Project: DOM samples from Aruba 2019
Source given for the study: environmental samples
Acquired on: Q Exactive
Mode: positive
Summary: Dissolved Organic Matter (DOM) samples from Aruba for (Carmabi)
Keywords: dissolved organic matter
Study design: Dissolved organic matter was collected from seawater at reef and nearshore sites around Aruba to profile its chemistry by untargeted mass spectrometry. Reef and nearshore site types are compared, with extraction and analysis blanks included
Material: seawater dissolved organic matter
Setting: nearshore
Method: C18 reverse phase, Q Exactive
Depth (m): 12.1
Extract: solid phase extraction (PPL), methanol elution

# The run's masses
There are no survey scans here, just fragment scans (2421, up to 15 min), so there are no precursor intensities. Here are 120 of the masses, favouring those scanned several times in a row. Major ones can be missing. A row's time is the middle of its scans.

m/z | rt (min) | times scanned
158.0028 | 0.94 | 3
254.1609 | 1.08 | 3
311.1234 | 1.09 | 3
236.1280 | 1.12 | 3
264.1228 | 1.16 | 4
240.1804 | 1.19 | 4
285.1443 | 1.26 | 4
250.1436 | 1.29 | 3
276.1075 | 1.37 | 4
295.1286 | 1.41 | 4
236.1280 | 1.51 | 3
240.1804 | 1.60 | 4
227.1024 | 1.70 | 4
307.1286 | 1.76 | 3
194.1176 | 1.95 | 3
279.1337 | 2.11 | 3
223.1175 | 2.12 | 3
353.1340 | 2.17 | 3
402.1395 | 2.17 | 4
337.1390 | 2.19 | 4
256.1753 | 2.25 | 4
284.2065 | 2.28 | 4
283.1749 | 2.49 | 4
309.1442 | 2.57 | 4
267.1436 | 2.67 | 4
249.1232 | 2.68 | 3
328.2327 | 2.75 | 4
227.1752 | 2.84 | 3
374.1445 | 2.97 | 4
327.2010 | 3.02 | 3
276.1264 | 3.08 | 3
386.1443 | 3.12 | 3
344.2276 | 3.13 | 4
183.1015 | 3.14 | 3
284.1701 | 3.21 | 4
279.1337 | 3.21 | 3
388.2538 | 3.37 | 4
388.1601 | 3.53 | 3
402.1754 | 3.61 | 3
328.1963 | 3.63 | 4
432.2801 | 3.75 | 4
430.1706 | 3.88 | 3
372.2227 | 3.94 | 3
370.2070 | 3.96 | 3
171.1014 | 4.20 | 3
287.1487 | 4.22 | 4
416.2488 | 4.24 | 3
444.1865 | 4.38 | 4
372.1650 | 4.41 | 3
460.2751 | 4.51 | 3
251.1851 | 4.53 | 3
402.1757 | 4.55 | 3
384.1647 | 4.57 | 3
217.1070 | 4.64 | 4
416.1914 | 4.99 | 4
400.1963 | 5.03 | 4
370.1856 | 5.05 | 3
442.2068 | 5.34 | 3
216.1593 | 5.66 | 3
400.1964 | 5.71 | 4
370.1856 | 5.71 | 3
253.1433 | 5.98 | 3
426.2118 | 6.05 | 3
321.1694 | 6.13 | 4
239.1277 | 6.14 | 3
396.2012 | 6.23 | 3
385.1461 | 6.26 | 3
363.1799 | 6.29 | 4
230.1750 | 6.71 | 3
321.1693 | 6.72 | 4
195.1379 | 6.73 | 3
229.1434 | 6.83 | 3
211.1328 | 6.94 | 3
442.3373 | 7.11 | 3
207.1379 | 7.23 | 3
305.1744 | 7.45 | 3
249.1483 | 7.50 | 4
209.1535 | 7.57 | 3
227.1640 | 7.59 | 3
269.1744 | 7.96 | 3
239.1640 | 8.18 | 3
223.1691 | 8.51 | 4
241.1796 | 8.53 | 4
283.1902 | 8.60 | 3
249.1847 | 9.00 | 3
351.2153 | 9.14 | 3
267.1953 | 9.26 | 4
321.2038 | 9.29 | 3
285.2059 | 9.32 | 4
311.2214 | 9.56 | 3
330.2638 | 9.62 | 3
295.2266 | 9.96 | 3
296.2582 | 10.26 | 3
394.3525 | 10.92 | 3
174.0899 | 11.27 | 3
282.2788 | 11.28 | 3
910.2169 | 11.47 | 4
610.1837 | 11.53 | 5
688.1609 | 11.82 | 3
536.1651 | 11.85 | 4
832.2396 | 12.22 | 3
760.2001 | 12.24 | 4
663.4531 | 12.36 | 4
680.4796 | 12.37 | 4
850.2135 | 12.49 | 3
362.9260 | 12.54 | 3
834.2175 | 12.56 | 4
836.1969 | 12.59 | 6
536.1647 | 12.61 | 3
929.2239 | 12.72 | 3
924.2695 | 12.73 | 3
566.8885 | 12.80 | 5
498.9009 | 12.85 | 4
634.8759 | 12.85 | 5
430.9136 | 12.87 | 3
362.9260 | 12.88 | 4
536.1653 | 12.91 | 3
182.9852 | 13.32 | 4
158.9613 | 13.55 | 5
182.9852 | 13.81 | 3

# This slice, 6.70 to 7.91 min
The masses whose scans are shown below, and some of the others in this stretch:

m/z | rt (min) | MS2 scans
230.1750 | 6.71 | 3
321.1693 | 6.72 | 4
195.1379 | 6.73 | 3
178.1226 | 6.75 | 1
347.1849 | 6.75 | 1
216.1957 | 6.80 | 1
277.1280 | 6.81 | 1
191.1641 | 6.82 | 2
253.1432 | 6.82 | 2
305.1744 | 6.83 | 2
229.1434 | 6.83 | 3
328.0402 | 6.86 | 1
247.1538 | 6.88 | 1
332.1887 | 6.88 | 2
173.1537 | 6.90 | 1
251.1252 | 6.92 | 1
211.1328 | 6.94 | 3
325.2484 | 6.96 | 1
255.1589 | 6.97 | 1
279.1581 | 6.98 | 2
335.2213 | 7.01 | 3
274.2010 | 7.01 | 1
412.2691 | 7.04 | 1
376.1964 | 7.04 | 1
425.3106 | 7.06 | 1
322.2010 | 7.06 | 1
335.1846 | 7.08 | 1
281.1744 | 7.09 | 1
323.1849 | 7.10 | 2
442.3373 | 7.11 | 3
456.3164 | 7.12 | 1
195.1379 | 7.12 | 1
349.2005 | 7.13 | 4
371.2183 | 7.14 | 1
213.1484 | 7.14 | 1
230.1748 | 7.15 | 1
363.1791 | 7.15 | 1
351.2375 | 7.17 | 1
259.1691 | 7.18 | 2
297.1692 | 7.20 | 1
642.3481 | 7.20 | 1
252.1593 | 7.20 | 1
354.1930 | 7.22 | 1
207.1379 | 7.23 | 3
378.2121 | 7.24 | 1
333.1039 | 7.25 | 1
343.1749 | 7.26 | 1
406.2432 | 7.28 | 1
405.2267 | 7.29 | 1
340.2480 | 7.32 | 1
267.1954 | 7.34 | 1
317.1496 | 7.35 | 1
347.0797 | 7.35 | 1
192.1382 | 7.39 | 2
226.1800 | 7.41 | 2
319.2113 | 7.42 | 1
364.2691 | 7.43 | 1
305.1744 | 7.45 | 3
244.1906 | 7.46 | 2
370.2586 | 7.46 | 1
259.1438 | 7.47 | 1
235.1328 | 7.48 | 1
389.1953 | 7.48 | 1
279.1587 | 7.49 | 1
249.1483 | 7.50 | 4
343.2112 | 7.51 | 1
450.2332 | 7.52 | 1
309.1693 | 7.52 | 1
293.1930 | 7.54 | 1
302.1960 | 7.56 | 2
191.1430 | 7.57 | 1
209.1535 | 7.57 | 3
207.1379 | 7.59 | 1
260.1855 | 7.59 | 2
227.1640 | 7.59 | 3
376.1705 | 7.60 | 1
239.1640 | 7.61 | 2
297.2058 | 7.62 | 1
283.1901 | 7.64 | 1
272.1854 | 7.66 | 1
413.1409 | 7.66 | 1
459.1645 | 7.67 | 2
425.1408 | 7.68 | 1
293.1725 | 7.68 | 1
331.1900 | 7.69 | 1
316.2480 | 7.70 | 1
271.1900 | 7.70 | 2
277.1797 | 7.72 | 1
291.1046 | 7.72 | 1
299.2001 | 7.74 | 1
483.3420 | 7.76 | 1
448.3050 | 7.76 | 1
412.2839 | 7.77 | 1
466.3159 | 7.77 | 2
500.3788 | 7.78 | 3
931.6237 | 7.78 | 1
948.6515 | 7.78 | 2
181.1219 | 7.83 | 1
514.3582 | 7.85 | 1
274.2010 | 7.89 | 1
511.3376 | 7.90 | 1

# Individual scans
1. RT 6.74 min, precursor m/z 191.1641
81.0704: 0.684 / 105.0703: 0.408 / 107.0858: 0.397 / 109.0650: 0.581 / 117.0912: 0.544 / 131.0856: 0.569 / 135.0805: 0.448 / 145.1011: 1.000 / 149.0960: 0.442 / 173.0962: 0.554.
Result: C10H23O3+; most likely C10H22O3 as [M+H]+. No structure assigned. Much of the strong signal is not assigned to this ion.

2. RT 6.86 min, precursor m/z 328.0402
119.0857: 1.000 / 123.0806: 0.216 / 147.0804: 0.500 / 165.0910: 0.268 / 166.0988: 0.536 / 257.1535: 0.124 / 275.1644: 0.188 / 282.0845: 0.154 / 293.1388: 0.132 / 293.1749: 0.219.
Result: Low-mass fragments fit 123.0806 C8H11O+, 119.0857 C9H11+. Ranked ion formulas (unconfirmed): C14H15ClNO4S+, score 0.31. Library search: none.

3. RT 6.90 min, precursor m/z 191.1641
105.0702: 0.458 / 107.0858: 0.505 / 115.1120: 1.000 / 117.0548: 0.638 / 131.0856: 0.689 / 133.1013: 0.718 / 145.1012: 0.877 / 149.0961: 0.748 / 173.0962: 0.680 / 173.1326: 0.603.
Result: Ion formula probably C10H23O3+.

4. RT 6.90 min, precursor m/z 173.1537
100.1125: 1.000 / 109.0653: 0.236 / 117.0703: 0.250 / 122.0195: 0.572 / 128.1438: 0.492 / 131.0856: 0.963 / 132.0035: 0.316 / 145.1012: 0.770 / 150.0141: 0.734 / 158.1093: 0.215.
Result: C10H21O2+; most likely C10H20O2 as [M+H]+. No structure assigned. Much of the strong signal is not assigned to this ion.

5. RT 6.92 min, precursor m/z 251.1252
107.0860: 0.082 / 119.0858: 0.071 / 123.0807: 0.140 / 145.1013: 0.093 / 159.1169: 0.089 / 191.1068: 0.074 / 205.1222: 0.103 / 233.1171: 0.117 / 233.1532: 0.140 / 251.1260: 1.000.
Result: Ion formula probably C12H20NaO4+.
Peak assignments:
  107.0860 = C8H11+ loss of C4H9NaO4
  119.0858 = C9H11+
  123.0807 = C8H11O+ loss of C4H9NaO3
  145.1013 = C11H13+
  159.1169 = C12H15+
  191.1068 = C12H15O2+
  251.1260 = precursor

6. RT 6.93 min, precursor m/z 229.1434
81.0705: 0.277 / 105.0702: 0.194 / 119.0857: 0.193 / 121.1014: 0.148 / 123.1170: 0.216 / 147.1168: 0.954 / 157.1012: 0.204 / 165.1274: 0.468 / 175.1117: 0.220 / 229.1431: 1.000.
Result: Level 3: C12H20O4 | [M+H]+ | FA 12:2;O2 or isomer.
Peak assignments:
  81.0705 = C6H9+ loss of C6H12O4
  105.0702 = C8H9+
  119.0857 = C9H11+
  121.1014 = C9H13+ loss of C3H8O4
  123.1170 = C9H15+ loss of C3H6O4
  147.1168 = C11H15+
  157.1012 = C12H13+
  165.1274 = C11H17O+ loss of CH2O2 + H2O
  175.1117 = C12H15O+ loss of 3 H2O
  229.1431 = precursor

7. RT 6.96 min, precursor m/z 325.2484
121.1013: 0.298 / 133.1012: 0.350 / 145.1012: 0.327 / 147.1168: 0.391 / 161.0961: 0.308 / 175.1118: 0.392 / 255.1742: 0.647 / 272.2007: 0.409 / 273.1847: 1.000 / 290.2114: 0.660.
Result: C18H33N2O3+; most likely C18H32N2O3 as [M+H]+. No structure assigned. A better scan would help confirm this.
Peak assignments:
  121.1013 = C9H13+
  133.1012 = C10H13+ loss of C8H20N2O3
  145.1012 = C11H13+
  147.1168 = C11H15+ loss of C7H18N2O3
  161.0961 = C11H13O+
  175.1118 = C12H15O+
  272.2007 = C18H26NO+ loss of 2 H2O + NH3
  290.2114 = C18H28NO2+ loss of H2O + NH3

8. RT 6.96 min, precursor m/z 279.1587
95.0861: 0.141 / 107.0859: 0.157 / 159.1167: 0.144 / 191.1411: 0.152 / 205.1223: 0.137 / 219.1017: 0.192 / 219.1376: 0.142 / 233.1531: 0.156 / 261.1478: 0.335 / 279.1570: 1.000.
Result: Mass differences fit H2O to 261.1478, CH2O2 to 233.1531, C2H4O2 to 219.1376. Low-mass fragments fit 159.1167 C12H15+, 107.0859 C8H11+, 95.0861 C7H11+. No confident formula. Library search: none.

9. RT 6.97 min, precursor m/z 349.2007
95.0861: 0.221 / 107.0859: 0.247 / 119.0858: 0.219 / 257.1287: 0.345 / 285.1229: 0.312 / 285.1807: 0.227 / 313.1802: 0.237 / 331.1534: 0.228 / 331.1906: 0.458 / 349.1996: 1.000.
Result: C20H29O5+; most likely C20H28O5 as [M+H]+. No structure assigned.
Peak assignments:
  95.0861 = C7H11+
  107.0859 = C8H11+
  119.0858 = C9H11+
  313.1802 = C20H25O3+ loss of 2 H2O
  331.1906 = C20H27O4+ loss of H2O
  349.1996 = precursor

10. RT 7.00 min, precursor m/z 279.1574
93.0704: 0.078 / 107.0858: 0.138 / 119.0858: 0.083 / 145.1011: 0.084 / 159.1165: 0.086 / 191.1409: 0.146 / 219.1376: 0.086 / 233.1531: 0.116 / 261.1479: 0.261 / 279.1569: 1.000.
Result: Mass differences fit H2O to 261.1479, CH2O2 to 233.1531, C2H4O2 to 219.1376. Low-mass fragments fit 159.1165 C12H15+, 145.1011 C11H13+, 119.0858 C9H11+, 107.0858 C8H11+, 93.0704 C7H9+. No confident formula. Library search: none.

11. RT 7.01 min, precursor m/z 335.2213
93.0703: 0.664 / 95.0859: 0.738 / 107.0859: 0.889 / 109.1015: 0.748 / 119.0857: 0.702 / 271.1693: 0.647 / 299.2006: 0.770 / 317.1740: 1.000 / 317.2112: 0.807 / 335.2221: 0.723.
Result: C20H31O4+; most likely C20H30O4 as [M+H]+. No structure assigned.
Peak assignments:
  93.0703 = C7H9+
  95.0859 = C7H11+
  107.0859 = C8H11+
  109.1015 = C8H13+
  119.0857 = C9H11+
  271.1693 = C18H23O2+
  299.2006 = C20H27O2+ loss of 2 H2O
  317.2112 = C20H29O3+ loss of H2O
  335.2221 = precursor

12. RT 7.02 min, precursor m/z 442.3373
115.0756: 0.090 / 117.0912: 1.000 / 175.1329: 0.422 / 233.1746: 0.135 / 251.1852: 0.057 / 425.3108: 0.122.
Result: Likely PPG (7), CC(O)COC(C)COC(C)COC(C)COC(C)COC(C)COC(C)CO (C21H44O8, [M+NH4]+).
Structure candidates for C21H44O8 [M+NH4]+, most likely first:
  PPG (7), CC(O)COC(C)COC(C)COC(C)COC(C)COC(C)COC(C)CO 76%
  CC(O)COCC(C)OCC(C)OCC(C)OCC(C)OCC(C)OCC(C)O 4%
  something else 20%
Peak assignments:
  115.0756 = C6H11O2+
  117.0912 = C6H13O2+
  175.1329 = C9H19O3+
  233.1746 = C12H25O4+
  251.1852 = C12H27O5+ loss of C9H21NO3
  425.3108 = C21H45O8+ loss of NH3

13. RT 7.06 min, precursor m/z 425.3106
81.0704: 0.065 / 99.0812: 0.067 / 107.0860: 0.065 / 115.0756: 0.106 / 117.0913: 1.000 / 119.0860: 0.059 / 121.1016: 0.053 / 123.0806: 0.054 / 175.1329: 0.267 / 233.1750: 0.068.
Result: Elutes with scan 12, and together they fit one molecule, C21H44O8, as [M+NH4]+ there and [M+H]+ here. [M+H]+ of C21H44O8; probably PPG (7), CC(O)COC(C)COC(C)COC(C)COC(C)COC(C)COC(C)CO or a near isomer.
Structure candidates for C21H44O8 [M+H]+, most likely first:
  PPG (7), CC(O)COC(C)COC(C)COC(C)COC(C)COC(C)COC(C)CO 33%
  OCCCOCCCOCCCOCCCOCCCOCCCOCCCO 5%
  CC(O)COCC(C)OCC(C)OCC(C)OCC(C)OCC(C)OCC(C)O 4%
  something else 58%
Peak assignments:
  81.0704 = C6H9+
  99.0812 = C6H11O+
  107.0860 = C8H11+
  115.0756 = C6H11O2+
  117.0913 = C6H13O2+
  119.0860 = C9H11+
  121.1016 = C9H13+
  123.0806 = C8H11O+
  175.1329 = C9H19O3+
  233.1750 = C12H25O4+ loss of C9H20O4

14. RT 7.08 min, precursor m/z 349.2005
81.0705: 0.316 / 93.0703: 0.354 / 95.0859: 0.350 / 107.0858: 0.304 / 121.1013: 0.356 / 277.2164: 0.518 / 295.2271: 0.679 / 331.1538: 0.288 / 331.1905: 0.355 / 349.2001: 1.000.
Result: C20H29O5+; most likely C20H28O5 as [M+H]+. No structure assigned.
Peak assignments:
  81.0705 = C6H9+
  93.0703 = C7H9+
  95.0859 = C7H11+
  107.0858 = C8H11+
  121.1013 = C9H13+
  277.2164 = C18H29O2+ loss of C2O3
  331.1905 = C20H27O4+ loss of H2O
  349.2001 = precursor

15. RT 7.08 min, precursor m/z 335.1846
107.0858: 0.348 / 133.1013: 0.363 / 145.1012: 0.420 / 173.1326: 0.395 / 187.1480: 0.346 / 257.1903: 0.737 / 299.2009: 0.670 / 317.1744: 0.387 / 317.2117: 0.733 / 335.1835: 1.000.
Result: Mass differences fit H2O to 317.1744, C6H10O5 to 173.1326. Low-mass fragments fit 173.1326 C13H17+, 145.1012 C11H13+, 133.1013 C10H13+, 107.0858 C8H11+. No confident formula. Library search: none.

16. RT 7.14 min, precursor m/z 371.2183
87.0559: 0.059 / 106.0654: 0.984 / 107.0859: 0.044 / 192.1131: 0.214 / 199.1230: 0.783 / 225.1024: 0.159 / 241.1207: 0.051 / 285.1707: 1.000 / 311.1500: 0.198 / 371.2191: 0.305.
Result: [M+H]+ of C19H26N6O2; best candidate, uncertain: CN(C)NC(=O)Nc1ccc(Cc2ccc(NC(=O)NN(C)C)cc2)cc1.
Structure candidates for C19H26N6O2 [M+H]+, most likely first:
  CN(C)NC(=O)Nc1ccc(Cc2ccc(NC(=O)NN(C)C)cc2)cc1 52%
  CN(C)NC(=O)Nc1ccccc1Cc1ccccc1NC(=O)NN(C)C 5%
  something else 43%
Peak assignments:
  87.0559 = C3H7N2O+
  106.0654 = C7H8N+
  107.0859 = C8H11+
  192.1131 = C10H14N3O+ loss of C9H13N3O
  199.1230 = C13H15N2+ loss of C6H12N4O2
  225.1024 = C14H13N2O+ loss of C5H14N4O
  241.1207 = C12H13N6+ loss of C7H14O2
  285.1707 = C16H21N4O+ loss of C3H6N2O
  311.1500 = C17H19N4O2+ loss of C2H8N2
  371.2191 = precursor

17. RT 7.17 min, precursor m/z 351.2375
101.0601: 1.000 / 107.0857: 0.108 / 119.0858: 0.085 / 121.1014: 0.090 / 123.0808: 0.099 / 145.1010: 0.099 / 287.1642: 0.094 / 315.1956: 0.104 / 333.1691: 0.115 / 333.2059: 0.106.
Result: Ion formula probably C17H35O7+. This spectrum alone may not be enough to confirm it.
Peak assignments:
  101.0601 = C5H9O2+
  107.0857 = C8H11+
  119.0858 = C9H11+
  121.1014 = C9H13+
  123.0808 = C8H11O+
  145.1010 = C11H13+

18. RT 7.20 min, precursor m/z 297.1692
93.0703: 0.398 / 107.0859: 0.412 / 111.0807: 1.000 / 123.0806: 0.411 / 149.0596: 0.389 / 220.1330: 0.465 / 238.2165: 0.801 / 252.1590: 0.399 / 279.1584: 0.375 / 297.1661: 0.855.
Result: Mass differences fit H2O to 279.1584. Low-mass fragments fit 123.0806 C8H11O+, 111.0807 C7H11O+, 107.0859 C8H11+, 93.0703 C7H9+. No confident formula. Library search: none.

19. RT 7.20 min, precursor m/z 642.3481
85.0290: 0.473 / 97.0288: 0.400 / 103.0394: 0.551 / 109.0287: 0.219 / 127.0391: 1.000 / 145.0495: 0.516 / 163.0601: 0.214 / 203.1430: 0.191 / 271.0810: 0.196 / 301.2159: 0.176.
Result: Tentatively CC1=CCOC(=O)CC(C)(O)CC(=O)OCC2OC(OC(=O)C3=CCCC4C3(C)CCC(C)C4(C)C(O)C1)C(O)C(O)C2O or a related isomer (C32H48O12, [M+NH4]+).
Structure candidates for C32H48O12 [M+NH4]+, most likely first:
  CC1=CCOC(=O)CC(C)(O)CC(=O)OCC2OC(OC(=O)C3=CCCC4C3(C)CCC(C)C4(C)C(O)C1)C(O)C(O)C2O 29%
  something else 71%
Peak assignments:
  85.0290 = C4H5O2+
  97.0288 = C5H5O2+
  103.0394 = C4H7O3+
  109.0287 = C6H5O2+
  127.0391 = C6H7O3+
  145.0495 = C6H9O4+
  163.0601 = C6H11O5+
  203.1430 = C14H19O+
  271.0810 = C12H15O7+
  301.2159 = C20H29O2+

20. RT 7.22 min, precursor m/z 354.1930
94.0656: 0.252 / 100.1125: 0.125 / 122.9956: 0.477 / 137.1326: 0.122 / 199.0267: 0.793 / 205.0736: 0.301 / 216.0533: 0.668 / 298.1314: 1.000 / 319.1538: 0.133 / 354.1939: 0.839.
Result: Mass differences fit C4H8 to 298.1314. Low-mass fragments fit 137.1326 C10H17+, 100.1125 C6H14N+, 94.0656 C6H8N+. Ranked ion formulas (unconfirmed): C18H29ClN3O2+, score 0.20. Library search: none.

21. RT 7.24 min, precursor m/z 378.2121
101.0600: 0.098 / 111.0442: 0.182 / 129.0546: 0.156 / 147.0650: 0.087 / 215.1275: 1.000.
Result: C17H32NO8+; most likely C17H28O8 as [M+NH4]+. No structure assigned.
Peak assignments:
  101.0600 = C5H9O2+
  111.0442 = C6H7O2+
  129.0546 = C6H9O3+
  147.0650 = C6H11O4+
  215.1275 = C11H19O4+ loss of C6H13NO4

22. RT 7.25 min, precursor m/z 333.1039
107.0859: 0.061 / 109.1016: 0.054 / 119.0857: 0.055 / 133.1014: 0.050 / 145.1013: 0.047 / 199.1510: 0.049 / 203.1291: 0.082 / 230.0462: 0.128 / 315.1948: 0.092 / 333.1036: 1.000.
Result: Low-mass fragments fit 133.1014 C10H13+, 119.0857 C9H11+, 109.1016 C8H13+, 107.0859 C8H11+. No confident formula. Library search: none.

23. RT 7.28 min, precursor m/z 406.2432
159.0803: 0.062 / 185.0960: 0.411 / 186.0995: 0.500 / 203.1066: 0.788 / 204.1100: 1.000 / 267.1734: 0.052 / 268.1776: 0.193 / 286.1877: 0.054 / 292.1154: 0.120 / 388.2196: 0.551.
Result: Ion formula probably C19H36NO8+. Much of the strong signal is not assigned to this ion.

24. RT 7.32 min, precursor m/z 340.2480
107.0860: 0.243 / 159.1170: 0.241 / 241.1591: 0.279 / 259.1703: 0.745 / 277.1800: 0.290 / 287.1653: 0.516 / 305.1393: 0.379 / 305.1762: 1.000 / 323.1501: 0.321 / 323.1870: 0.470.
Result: Ion formula probably C19H34NO4+.
Peak assignments:
  107.0860 = C8H11+
  159.1170 = C12H15+
  241.1591 = C17H21O+
  259.1703 = C17H23O2+
  277.1800 = C17H25O3+

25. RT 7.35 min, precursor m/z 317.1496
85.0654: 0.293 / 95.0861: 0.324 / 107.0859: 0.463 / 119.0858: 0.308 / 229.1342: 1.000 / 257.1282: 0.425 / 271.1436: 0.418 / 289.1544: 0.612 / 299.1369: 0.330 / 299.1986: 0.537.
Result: C17H21N2O4+; most likely C17H20N2O4 as [M+H]+. No structure assigned.
Peak assignments:
  85.0654 = C5H9O+
  95.0861 = C7H11+
  107.0859 = C8H11+
  119.0858 = C9H11+ loss of C8H10N2O4
  229.1342 = C14H17N2O+ loss of C3H4O3
  257.1282 = C15H17N2O2+ loss of C2H4O2
  271.1436 = C16H19N2O2+ loss of CH2O2
  289.1544 = C16H21N2O3+ loss of CO

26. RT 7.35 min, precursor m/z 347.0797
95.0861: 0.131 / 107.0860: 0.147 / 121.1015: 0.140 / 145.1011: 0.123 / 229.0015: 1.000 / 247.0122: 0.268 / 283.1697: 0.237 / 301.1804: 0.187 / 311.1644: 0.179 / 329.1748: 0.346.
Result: Low-mass fragments fit 145.1011 C11H13+, 121.1015 C9H13+, 107.0860 C8H11+, 95.0861 C7H11+. No confident formula. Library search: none.

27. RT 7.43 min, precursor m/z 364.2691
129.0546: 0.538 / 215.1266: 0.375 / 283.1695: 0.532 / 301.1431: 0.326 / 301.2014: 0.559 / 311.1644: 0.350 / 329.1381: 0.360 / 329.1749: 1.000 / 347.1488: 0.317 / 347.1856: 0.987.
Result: C18H38NO6+; most likely C18H34O6 as [M+NH4]+. No structure assigned. A better scan would help confirm this.
Peak assignments:
  129.0546 = C6H9O3+
  301.2014 = C16H29O5+

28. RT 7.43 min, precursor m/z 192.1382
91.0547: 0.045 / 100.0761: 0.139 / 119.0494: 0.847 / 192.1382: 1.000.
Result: Likely DEET, CCN(CC)C(=O)c1cccc(C)c1 (C12H17NO, [M+H]+).
Structure candidates for C12H17NO [M+H]+, most likely first:
  DEET, CCN(CC)C(=O)c1cccc(C)c1 73%
  something else 27%
Peak assignments:
  91.0547 = C7H7+ (piece *c1cccc(C)c1)
  100.0761 = C5H10NO+ (piece *C(=O)N(CC)CC)
  119.0494 = C8H7O+ (piece *C(=O)c1cccc(C)c1)
  192.1382 = precursor

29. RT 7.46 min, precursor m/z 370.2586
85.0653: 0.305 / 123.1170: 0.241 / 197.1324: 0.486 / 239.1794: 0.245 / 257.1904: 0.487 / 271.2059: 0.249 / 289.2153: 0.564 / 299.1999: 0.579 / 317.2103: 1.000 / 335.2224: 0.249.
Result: C20H36NO5+; most likely C20H32O5 as [M+NH4]+. No structure assigned.
Peak assignments:
  85.0653 = C5H9O+
  123.1170 = C9H15+
  197.1324 = C15H17+
  239.1794 = C18H23+
  257.1904 = C18H25O+
  271.2059 = C19H27O+
  335.2224 = C20H31O4+ loss of H2O + NH3

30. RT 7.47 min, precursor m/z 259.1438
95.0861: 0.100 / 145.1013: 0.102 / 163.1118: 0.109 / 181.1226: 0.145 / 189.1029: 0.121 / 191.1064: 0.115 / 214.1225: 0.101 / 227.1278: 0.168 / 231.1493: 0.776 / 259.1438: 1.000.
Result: C15H19N2O2+; most likely C15H18N2O2 as [M+H]+. No structure assigned. A better scan would help confirm this.
Peak assignments:
  95.0861 = C7H11+ loss of C8H8N2O2
  145.1013 = C11H13+ loss of C4H6N2O2
  163.1118 = C11H15O+ loss of C4H4N2O
  181.1226 = C11H17O2+ loss of C4H2N2
  189.1029 = C11H13N2O+ loss of C4H6O
  191.1064 = C12H15O2+ loss of C3H4N2
  214.1225 = C14H16NO+ loss of CH3NO
  231.1493 = C14H19N2O+ loss of CO
  259.1438 = precursor

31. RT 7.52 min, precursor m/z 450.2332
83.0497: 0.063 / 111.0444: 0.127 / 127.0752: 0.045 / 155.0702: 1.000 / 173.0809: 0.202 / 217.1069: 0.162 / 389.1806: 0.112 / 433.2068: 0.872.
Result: Likely 1,4,7,14,17,20-hexaoxacyclohexacosane-8,13,21,26-tetrone, O=C1CCCCC(=O)OCCOCCOC(=O)CCCCC(=O)OCCOCCO1 (C20H32O10, [M+NH4]+).
Structure candidates for C20H32O10 [M+NH4]+, most likely first:
  1,4,7,14,17,20-hexaoxacyclohexacosane-8,13,21,26-tetrone, O=C1CCCCC(=O)OCCOCCOC(=O)CCCCC(=O)OCCOCCO1 73%
  something else 27%
Peak assignments:
  83.0497 = C5H7O+
  111.0444 = C6H7O2+
  127.0752 = C7H11O2+
  155.0702 = C8H11O3+
  173.0809 = C8H13O4+
  217.1069 = C10H17O5+
  389.1806 = C18H29O9+ loss of C2H7NO
  433.2068 = C20H33O10+ loss of NH3

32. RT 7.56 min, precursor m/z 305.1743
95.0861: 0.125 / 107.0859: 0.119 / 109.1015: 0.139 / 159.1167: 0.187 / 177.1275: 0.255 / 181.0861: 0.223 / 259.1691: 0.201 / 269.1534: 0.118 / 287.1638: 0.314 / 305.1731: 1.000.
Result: Mass differences fit H2O to 287.1638, 2 H2O to 269.1534, CH2O2 to 259.1691, C6H10O4 to 159.1167. Low-mass fragments fit 159.1167 C12H15+, 109.1015 C8H13+, 107.0859 C8H11+, 95.0861 C7H11+. No confident formula. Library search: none.

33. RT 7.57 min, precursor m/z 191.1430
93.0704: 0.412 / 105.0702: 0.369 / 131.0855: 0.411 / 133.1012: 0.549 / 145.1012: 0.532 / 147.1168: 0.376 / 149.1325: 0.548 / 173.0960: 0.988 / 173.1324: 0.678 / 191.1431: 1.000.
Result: Composition C13H19O+; not identified further.
Peak assignments:
  93.0704 = C7H9+ loss of C6H10O
  105.0702 = C8H9+ loss of C5H10O
  131.0855 = C10H11+ loss of C3H8O
  133.1012 = C10H13+ loss of C3H6O
  145.1012 = C11H13+ loss of C2H6O
  147.1168 = C11H15+ loss of C2H4O
  149.1325 = C11H17+ loss of C2H2O
  173.1324 = C13H17+ loss of H2O
  191.1431 = precursor

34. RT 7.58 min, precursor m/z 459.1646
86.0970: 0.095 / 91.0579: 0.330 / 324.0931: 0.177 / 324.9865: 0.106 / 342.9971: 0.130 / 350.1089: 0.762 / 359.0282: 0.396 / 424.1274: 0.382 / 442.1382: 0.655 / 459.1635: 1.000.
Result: Mass differences fit NH3 to 442.1382, H2O + NH3 to 424.1274. Low-mass fragments fit 86.0970 C5H12N+. No confident formula. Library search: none.

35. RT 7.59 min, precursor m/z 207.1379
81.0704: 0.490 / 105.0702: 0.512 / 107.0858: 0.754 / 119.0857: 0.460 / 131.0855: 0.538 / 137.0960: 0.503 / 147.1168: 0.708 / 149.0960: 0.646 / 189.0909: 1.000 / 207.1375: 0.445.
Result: Composition C13H19O2+; not identified further.
Peak assignments:
  81.0704 = C6H9+ loss of C7H10O2
  105.0702 = C8H9+ loss of C5H10O2
  107.0858 = C8H11+ loss of C5H8O2
  119.0857 = C9H11+ loss of C4H8O2
  131.0855 = C10H11+ loss of C3H8O2
  137.0960 = C9H13O+ loss of C4H6O
  147.1168 = C11H15+ loss of C2H4O2
  149.0960 = C10H13O+ loss of C3H6O
  207.1375 = precursor

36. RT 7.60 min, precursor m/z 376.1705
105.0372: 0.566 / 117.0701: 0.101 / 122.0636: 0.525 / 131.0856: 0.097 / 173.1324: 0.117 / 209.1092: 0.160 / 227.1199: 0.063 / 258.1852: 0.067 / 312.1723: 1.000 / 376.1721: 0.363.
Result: Low-mass fragments fit 173.1324 C13H17+, 131.0856 C10H11+, 117.0701 C9H9+. Ranked ion formulas (unconfirmed): C17H31NO4PS+, score 0.31. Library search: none.

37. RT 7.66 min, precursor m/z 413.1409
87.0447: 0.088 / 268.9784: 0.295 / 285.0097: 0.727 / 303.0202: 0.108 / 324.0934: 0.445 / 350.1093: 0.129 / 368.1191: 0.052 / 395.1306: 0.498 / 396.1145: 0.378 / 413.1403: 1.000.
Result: Mass differences fit NH3 to 396.1145, H2O to 395.1306. Low-mass fragments fit 87.0447 C4H7O2+. Ranked ion formulas (unconfirmed): C18H26ClN4O3S+, score 0.09. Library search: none.

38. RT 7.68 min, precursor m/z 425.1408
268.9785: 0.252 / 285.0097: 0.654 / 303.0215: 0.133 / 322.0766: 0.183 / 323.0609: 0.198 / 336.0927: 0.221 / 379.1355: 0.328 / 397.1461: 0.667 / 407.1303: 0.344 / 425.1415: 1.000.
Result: Mass differences fit H2O to 407.1303, CO to 397.1461, CH2O2 to 379.1355. Ranked ion formulas (unconfirmed): C15H25N2O12+, score 0.67. If right, neutral C15H24N2O12, [M+H]+. Assuming C15H25N2O12+: fragment formulas: 407.1303 C15H23N2O11+, 397.1461 C14H25N2O11+, 379.1355 C14H23N2O10+, 336.0927 C12H18NO10+, 323.0609 C11H15O11+, 322.0766 C11H16NO10+, 285.0097 C7H9O12+. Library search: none.

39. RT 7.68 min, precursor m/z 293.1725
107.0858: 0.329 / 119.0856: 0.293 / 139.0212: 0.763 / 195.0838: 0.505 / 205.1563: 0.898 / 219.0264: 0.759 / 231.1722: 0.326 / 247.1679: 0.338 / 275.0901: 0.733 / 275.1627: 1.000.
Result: Mass differences fit H2O to 275.1627, CH2O2 to 247.1679. Low-mass fragments fit 107.0858 C8H11+. No confident formula. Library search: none.

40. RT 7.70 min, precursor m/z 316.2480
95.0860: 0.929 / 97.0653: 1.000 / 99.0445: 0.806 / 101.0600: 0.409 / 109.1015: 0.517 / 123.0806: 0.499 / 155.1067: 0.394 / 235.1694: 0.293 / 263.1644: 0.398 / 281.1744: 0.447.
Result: C17H34NO4+; most likely C17H30O4 as [M+NH4]+. No structure assigned.
Peak assignments:
  95.0860 = C7H11+
  97.0653 = C6H9O+
  99.0445 = C5H7O2+
  101.0600 = C5H9O2+
  109.1015 = C8H13+
  123.0806 = C8H11O+
  155.1067 = C9H15O2+ loss of C8H19NO2
  235.1694 = C15H23O2+

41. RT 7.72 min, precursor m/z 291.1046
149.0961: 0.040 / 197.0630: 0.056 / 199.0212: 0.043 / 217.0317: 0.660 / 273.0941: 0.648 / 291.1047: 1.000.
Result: Ion formula probably C16H19O3S+.
Peak assignments:
  149.0961 = C10H13O+ loss of C6H6O2S
  197.0630 = C10H13O2S+ loss of C6H6O
  217.0317 = C12H9O2S+ loss of C4H10O
  273.0941 = C16H17O2S+ loss of H2O
  291.1047 = precursor

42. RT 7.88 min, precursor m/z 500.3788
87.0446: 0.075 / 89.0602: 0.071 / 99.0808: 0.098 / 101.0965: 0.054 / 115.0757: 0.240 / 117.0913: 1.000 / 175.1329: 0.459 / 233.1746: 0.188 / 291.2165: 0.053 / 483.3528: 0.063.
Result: Likely PPG (8), CC(O)COC(C)COC(C)COC(C)COC(C)COC(C)COC(C)COC(C)CO (C24H50O9, [M+NH4]+).
Structure candidates for C24H50O9 [M+NH4]+, most likely first:
  PPG (8), CC(O)COC(C)COC(C)COC(C)COC(C)COC(C)COC(C)COC(C)CO 76%
  OCCCOCCCOCCCOCCCOCCCOCCCOCCCOCCCO 5%
  CC(O)COC(C)COC(C)COC(C)COCC(C)OCC(C)OCC(C)OCC(C)O 4%
  something else 15%
Peak assignments:
  87.0446 = C4H7O2+
  89.0602 = C4H9O2+ (piece *COC(C)CO)
  99.0808 = C6H11O+
  101.0965 = C6H13O+
  115.0757 = C6H11O2+
  117.0913 = C6H13O2+
  175.1329 = C9H19O3+
  233.1746 = C12H25O4+
  483.3528 = C24H51O9+ loss of NH3

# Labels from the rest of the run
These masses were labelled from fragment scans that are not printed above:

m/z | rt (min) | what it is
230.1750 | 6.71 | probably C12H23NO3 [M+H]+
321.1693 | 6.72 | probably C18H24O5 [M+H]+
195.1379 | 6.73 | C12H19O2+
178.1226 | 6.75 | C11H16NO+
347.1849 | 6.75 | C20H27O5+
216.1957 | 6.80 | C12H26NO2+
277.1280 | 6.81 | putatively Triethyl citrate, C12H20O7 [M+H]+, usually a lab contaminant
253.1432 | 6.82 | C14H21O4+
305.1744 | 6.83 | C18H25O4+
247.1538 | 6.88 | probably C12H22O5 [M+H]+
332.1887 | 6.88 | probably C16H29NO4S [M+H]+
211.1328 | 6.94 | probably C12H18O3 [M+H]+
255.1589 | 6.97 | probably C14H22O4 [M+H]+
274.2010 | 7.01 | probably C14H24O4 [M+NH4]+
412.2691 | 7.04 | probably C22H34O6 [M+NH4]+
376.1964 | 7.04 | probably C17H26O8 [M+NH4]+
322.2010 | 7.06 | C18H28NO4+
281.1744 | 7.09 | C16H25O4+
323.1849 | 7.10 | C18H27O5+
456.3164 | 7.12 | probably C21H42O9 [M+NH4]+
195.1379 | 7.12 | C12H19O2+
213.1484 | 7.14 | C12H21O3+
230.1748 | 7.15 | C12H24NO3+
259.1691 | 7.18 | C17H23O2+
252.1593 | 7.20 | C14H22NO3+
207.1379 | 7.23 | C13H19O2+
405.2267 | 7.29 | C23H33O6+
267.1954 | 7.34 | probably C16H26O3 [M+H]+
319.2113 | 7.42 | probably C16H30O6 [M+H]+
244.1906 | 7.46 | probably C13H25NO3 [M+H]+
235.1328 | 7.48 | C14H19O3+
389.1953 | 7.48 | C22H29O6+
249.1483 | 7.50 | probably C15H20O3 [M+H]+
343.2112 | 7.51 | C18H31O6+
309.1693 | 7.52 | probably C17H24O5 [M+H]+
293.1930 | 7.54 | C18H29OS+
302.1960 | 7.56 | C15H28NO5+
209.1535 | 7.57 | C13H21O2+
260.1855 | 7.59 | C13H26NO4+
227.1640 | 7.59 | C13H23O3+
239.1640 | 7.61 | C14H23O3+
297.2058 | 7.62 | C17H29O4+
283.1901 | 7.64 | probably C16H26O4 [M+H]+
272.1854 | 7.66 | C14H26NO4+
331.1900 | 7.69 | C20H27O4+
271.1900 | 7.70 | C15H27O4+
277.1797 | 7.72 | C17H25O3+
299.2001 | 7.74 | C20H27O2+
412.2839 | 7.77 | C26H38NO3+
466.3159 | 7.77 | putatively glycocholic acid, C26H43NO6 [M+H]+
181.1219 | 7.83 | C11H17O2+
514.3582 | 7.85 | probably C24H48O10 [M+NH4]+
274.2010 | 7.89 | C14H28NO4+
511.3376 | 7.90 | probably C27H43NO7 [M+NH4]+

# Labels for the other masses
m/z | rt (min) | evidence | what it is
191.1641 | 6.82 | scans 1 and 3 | probably C10H22O3 [M+H]+ (the spectrum may be mixed)
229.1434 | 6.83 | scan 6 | tentatively FA 12:2;O2 or an isomer, C12H20O4 [M+H]+
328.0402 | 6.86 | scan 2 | unknown
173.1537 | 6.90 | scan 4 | probably C10H20O2 [M+H]+ (the spectrum may be mixed)
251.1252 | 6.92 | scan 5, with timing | probably [M+Na]+ of the molecule that gives 229.1434 (tentatively FA 12:2;O2 or an isomer)
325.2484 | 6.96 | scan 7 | probably C18H32N2O3 [M+H]+
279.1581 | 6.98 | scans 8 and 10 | unknown
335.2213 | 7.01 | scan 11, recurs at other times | probably C20H30O4 [M+H]+ (perhaps background, or a peak's tail)
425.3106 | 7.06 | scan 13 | likely PPG (7) or an isomer, C21H44O8 [M+H]+, usually a lab contaminant
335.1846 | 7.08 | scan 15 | unknown
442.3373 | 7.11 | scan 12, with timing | probably [M+NH4]+ of the molecule that gives 425.3106 (likely PPG (7) or an isomer), usually a lab contaminant
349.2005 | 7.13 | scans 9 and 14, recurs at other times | probably C20H28O5 [M+H]+ (perhaps background, or a peak's tail)
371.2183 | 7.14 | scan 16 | tentatively CN(C)NC(=O)Nc1ccc(Cc2ccc(NC(=O)NN(C)C)cc2)cc1, C19H26N6O2 [M+H]+
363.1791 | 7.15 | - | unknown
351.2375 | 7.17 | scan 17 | tentatively C17H35O7+
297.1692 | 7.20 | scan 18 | unknown
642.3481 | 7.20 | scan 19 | tentatively CC1=CCOC(=O)CC(C)(O)CC(=O)OCC2OC(OC(=O)C3=CCCC4C3(C)CCC(C)C4(C)C(O)C1)C(O)C(O)C2O or an isomer, C32H48O12 [M+NH4]+
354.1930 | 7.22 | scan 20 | unknown
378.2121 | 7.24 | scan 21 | probably C17H28O8 [M+NH4]+
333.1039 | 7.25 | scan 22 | unknown
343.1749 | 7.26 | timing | probably [M+H-H2O]+ of the molecule that gives 378.2121 (C17H28O8)
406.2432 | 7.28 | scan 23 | tentatively C19H36NO8+ (the spectrum may be mixed)
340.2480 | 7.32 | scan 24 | tentatively C19H34NO4+
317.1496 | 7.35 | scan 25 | probably C17H20N2O4 [M+H]+
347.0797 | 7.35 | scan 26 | unknown
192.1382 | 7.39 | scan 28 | likely DEET, C12H17NO [M+H]+
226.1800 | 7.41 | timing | probably [M+H-H2O]+ of the molecule that gives 244.1906 (C13H25NO3)
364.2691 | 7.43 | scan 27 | probably C18H34O6 [M+NH4]+
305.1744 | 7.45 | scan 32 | unknown
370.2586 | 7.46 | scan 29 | probably C20H32O5 [M+NH4]+
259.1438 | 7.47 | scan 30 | probably C15H18N2O2 [M+H]+
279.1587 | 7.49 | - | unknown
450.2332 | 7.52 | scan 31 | likely 1,4,7,14,17,20-hexaoxacyclohexacosane-8,13,21,26-tetrone, C20H32O10 [M+NH4]+, usually a lab contaminant
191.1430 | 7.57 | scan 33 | C13H19O+
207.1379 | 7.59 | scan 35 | C13H19O2+
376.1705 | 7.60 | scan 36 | unknown
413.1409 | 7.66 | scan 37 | unknown
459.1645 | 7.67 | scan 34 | unknown
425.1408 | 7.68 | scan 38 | unknown
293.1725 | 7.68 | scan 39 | unknown
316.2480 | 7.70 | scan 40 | probably C17H30O4 [M+NH4]+
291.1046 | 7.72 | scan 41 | tentatively C16H19O3S+
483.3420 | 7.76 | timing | probably [M+NH4]+ of the molecule that gives 466.3159 (putatively glycocholic acid)
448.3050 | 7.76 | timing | probably [M+H-H2O]+ of the molecule that gives 466.3159 (putatively glycocholic acid)
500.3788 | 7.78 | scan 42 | likely PPG (8), C24H50O9 [M+NH4]+, usually a lab contaminant
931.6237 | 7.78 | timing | probably [2M+H]+ of the molecule that gives 466.3159 (putatively glycocholic acid)
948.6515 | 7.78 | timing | probably [2M+NH4]+ of the molecule that gives 466.3159 (putatively glycocholic acid)

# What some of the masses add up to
- At 6.83 min, 2 masses probably come from one molecule, tentatively FA 12:2;O2 or an isomer (C12H20O4): 229.1434 [M+H]+ and 251.1252 [M+Na]+.
- At 7.06 min, 2 masses probably come from one molecule, likely PPG (7) or an isomer (C21H44O8), usually a lab contaminant: 425.3106 [M+H]+ and 442.3373 [M+NH4]+.
- At 7.24 min, 2 masses probably come from one molecule, C17H28O8: 378.2121 [M+NH4]+ and 343.1749 [M+H-H2O]+.
- At 7.46 min, 2 masses probably come from one molecule, C13H25NO3: 244.1906 [M+H]+ and 226.1800 [M+H-H2O]+.
- At 7.77 min, 5 masses probably come from one molecule, putatively glycocholic acid (C26H43NO6): 466.3159 [M+H]+, 483.3420 [M+NH4]+, 448.3050 [M+H-H2O]+, 931.6237 [2M+H]+ and 948.6515 [2M+NH4]+.